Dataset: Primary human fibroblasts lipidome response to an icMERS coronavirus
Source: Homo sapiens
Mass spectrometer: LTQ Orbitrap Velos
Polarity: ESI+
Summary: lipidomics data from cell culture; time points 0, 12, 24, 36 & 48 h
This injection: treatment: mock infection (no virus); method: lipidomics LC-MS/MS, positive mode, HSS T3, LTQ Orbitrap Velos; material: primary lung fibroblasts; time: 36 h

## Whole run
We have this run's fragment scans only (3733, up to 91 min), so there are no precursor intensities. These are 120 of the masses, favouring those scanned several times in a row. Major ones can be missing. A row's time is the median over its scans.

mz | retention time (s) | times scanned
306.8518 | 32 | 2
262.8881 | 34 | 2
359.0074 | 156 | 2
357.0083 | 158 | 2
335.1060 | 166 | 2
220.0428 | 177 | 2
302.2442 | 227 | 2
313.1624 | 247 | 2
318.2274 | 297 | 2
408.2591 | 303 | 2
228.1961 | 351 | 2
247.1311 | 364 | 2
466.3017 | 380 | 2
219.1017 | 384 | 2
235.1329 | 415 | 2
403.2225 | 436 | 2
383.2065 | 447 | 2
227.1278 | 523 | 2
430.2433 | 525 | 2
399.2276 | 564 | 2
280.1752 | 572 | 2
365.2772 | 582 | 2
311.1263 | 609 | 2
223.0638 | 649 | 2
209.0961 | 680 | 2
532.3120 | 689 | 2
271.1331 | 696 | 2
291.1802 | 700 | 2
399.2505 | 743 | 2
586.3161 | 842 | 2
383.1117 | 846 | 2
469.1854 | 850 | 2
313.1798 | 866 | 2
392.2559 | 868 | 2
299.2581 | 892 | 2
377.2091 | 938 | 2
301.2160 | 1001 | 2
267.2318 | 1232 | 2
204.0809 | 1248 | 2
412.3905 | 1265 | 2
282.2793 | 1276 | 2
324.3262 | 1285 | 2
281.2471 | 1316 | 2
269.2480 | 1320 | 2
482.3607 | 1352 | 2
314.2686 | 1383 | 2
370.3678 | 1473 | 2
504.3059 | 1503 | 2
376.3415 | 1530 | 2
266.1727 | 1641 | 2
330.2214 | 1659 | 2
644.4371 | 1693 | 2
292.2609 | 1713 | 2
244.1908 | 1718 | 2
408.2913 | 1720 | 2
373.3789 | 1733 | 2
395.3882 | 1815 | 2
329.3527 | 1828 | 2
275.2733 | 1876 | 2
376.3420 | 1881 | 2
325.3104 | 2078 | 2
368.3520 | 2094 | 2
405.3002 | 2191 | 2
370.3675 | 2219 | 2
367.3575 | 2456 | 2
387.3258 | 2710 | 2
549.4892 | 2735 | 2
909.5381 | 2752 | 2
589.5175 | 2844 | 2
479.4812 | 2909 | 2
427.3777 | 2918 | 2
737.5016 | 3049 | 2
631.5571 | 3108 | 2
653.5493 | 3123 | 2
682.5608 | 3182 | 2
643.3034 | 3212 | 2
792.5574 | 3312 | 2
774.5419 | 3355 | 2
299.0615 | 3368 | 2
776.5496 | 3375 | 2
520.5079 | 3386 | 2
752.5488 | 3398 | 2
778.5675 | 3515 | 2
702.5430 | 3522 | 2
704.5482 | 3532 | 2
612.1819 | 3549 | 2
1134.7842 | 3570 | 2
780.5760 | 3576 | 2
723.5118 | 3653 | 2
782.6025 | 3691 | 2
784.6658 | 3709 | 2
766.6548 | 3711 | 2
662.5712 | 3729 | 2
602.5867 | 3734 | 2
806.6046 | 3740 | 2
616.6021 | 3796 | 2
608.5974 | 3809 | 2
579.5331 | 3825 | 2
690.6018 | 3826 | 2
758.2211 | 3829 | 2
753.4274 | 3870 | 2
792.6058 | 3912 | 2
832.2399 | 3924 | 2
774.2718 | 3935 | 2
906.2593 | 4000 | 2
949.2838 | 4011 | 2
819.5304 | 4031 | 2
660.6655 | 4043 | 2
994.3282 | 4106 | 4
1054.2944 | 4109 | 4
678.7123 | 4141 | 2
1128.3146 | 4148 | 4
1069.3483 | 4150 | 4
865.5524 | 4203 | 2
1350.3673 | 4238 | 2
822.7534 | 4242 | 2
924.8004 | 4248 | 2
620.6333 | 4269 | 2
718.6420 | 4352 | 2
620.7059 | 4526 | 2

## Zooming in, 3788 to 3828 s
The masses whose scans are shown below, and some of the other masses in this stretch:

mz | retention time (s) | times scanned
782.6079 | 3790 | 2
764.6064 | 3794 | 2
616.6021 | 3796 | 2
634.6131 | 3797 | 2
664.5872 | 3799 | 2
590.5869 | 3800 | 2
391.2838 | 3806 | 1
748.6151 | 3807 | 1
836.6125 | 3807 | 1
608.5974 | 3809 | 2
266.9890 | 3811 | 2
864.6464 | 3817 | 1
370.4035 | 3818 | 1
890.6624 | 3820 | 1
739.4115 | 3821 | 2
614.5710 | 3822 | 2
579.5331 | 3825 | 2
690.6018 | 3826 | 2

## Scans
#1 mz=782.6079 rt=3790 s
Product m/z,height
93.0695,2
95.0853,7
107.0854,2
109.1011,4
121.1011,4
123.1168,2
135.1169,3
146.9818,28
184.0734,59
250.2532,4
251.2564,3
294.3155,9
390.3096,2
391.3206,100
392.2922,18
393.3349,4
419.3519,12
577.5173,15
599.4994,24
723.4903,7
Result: Composition C45H85NO7P+; not identified further. (p = 0.97).
Annotated peaks:
95.0853: C7H11+
121.1011: C9H13+
184.0734: C5H15NO4P+
294.3155: C20H40N+
391.3206: C25H43O3+
392.2922: C20H43NO4P+
419.3519: C27H47O3+
577.5173: C37H69O4+

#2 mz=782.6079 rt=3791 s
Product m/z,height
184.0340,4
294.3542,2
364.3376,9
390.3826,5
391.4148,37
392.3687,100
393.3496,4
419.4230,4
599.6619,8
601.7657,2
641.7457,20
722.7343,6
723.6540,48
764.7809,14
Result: Composition C45H85NO7P+; not identified further. A better scan would help confirm this.

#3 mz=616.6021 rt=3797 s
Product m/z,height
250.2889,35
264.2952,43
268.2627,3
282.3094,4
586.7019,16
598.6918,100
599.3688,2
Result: Composition C41H78NO2+; not identified further. A better scan would help confirm this. Much of the strong signal is not assigned to this ion.

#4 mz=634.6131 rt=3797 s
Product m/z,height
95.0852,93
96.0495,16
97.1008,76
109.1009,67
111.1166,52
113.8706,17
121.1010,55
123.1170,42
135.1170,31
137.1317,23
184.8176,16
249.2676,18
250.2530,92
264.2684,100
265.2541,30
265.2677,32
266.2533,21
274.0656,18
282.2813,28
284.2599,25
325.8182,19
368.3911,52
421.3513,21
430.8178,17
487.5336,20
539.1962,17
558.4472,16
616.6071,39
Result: Ion C41H80NO3+, likely [M+H]+ of C41H79NO3; structure open. (p = 0.93).
Annotated peaks:
95.0852: C7H11+
97.1008: C7H13+
109.1009: C8H13+
111.1166: C8H15+
121.1010: C9H13+
123.1170: C9H15+
135.1170: C10H15+
137.1317: C10H17+
250.2530: C17H32N+
264.2684: C18H34N+

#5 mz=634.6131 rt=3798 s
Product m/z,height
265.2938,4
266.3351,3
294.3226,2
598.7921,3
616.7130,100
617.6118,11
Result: Composition C41H80NO3+; not identified further. A better scan would help confirm this. Much of the strong signal is not assigned to this ion.

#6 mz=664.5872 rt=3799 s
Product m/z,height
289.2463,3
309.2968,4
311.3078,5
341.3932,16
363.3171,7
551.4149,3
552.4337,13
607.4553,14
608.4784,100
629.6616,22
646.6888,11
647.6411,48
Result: Ion formula probably C41H78NO5+. Much of the strong signal is not assigned to this ion.

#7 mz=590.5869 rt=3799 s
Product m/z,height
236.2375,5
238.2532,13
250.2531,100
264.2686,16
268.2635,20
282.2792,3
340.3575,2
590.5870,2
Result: Composition C39H76NO2+; not identified further. (p = 1.00).
Annotated peaks:
236.2375: C16H30N+
238.2532: C16H32N+
250.2531: C17H32N+
264.2686: C18H34N+
268.2635: C17H34NO+
590.5870: precursor

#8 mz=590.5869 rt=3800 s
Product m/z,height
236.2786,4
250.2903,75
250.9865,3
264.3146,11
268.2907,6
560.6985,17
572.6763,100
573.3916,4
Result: Composition C39H76NO2+; not identified further. A better scan would help confirm this. Much of the strong signal is not assigned to this ion.

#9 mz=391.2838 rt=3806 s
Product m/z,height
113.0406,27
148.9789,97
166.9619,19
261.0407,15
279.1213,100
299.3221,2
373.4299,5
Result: Ion formula probably C24H39O4+. A better scan would help confirm this. Much of the strong signal is not assigned to this ion.

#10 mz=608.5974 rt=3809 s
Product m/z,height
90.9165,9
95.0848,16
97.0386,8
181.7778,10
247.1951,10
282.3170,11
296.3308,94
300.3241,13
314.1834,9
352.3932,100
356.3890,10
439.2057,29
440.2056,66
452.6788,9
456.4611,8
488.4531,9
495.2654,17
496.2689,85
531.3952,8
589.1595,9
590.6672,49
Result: Ion formula probably C39H78NO3+. A better scan would help confirm this.

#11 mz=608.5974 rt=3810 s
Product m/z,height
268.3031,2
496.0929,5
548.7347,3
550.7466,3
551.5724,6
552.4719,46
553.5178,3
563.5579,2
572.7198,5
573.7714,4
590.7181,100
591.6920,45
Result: Composition C39H78NO3+; not identified further. A better scan would help confirm this. Much of the strong signal is not assigned to this ion.

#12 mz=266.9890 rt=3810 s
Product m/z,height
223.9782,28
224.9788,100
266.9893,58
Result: Likely inorganic or metal-containing ion. (p = 0.80)

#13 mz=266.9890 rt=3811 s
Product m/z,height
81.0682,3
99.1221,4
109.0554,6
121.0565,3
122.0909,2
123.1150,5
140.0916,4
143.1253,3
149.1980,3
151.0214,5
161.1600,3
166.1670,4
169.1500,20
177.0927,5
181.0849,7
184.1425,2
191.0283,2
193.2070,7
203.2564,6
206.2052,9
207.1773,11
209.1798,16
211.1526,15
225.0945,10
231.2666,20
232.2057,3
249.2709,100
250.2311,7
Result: Likely inorganic or metal-containing ion. A better scan would help confirm this. (p = 0.78)

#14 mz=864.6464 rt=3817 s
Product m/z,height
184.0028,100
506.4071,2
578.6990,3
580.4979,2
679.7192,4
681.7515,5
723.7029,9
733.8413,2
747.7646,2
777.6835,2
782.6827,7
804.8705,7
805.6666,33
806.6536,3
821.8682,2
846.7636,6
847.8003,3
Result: A weak lead: PC 42:5, C50H90NO8P, [M+H]+. (p = 0.58)

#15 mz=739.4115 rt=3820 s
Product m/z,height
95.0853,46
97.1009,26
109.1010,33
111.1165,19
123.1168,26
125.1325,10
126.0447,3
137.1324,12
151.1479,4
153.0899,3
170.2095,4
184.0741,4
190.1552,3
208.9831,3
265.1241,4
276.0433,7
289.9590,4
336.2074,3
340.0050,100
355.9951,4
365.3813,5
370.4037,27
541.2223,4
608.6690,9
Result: Fragments with one fitting formula: 137.1324 C10H17+, 125.1325 C9H17+, 123.1168 C9H15+, 111.1165 C8H15+, 109.1010 C8H13+, 97.1009 C7H13+, 95.0853 C7H11+.

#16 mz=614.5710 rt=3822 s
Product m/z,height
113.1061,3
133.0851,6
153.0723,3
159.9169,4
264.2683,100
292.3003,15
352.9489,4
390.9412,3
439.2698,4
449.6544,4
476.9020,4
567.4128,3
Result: Composition C37H76NO5+; not identified further. A better scan would help confirm this. (p = 0.92).
Annotated peaks:
264.2683: C18H34N+
292.3003: C20H38N+

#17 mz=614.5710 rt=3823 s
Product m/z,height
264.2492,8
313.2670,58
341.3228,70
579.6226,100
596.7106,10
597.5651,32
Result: Composition C37H76NO5+; not identified further. Much of the strong signal is not assigned to this ion.

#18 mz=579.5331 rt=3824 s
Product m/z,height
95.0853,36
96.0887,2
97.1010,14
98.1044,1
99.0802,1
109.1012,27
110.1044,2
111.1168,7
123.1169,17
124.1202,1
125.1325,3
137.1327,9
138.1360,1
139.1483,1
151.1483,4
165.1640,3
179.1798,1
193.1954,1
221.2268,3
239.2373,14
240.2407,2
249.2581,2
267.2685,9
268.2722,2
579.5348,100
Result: Ion formula probably C37H71O4+.
Annotated peaks:
95.0853: C7H11+
97.1010: C7H13+
109.1012: C8H13+
111.1168: C8H15+
123.1169: C9H15+
125.1325: C9H17+
137.1327: C10H17+
151.1483: C11H19+
165.1640: C12H21+
221.2268: C16H29+
239.2373: C16H31O+
249.2581: C18H33+
267.2685: C18H35O+
579.5348: precursor

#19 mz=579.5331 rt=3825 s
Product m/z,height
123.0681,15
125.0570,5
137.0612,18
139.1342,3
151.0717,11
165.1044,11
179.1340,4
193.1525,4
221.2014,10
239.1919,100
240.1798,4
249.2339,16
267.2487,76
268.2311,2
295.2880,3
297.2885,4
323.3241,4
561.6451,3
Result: Composition C37H71O4+; not identified further. A better scan would help confirm this.

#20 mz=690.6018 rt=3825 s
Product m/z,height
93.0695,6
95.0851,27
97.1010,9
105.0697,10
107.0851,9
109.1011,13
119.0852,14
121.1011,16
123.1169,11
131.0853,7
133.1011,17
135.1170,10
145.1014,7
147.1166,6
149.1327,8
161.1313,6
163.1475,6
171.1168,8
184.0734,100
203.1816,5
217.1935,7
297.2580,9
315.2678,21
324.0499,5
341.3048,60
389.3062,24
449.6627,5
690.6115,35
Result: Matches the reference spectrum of DG 18:0_22:4: C43H76O5, ion [M+NH4]+.
Annotated peaks:
93.0695: C7H9+
95.0851: C7H11+
97.1010: C7H13+
105.0697: C8H9+
107.0851: C8H11+
109.1011: C8H13+
119.0852: C9H11+
121.1011: C9H13+
123.1169: C9H15+
131.0853: C10H11+
133.1011: C10H13+
135.1170: C10H15+
145.1014: C11H13+
147.1166: C11H15+
149.1327: C11H17+
171.1168: C13H15+
297.2580: C22H33+
315.2678: C22H35O+
341.3048: C21H41O3+
389.3062: C25H41O3+

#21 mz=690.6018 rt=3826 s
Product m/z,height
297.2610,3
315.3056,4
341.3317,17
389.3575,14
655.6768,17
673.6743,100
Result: Composition C43H80NO5+; not identified further. A better scan would help confirm this. Much of the strong signal is not assigned to this ion.

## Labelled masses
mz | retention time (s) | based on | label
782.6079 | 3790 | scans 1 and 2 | C45H85NO7P+
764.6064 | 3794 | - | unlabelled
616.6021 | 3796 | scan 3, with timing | probably [M+H-H2O]+ of the molecule that gives 634.6131 (C41H79NO3)
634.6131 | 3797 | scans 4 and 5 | probably C41H79NO3 [M+H]+
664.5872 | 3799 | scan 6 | tentatively C41H78NO5+ (the spectrum may be mixed)
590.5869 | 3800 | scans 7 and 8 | C39H76NO2+
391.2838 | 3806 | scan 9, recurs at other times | tentatively C24H39O4+ (the spectrum may be mixed) (perhaps background, or a peak's tail)
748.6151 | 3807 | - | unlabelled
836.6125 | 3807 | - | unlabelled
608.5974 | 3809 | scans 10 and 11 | tentatively C39H78NO3+
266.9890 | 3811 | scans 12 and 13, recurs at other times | probably an inorganic or metal-containing ion (perhaps background, or a peak's tail)
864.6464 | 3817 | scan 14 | tentatively PC 42:5, C50H90NO8P [M+H]+
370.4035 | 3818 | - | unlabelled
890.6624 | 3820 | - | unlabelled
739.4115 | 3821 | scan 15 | unlabelled
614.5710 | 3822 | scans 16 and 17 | probably C37H76NO5+
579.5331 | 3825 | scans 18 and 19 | tentatively C37H71O4+
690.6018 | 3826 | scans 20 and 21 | putatively DG 18:0_22:4, C43H76O5 [M+NH4]+

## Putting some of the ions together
- At 3797 s, 2 masses probably come from one molecule, C41H79NO3: 634.6131 [M+H]+ and 616.6021 [M+H-H2O]+.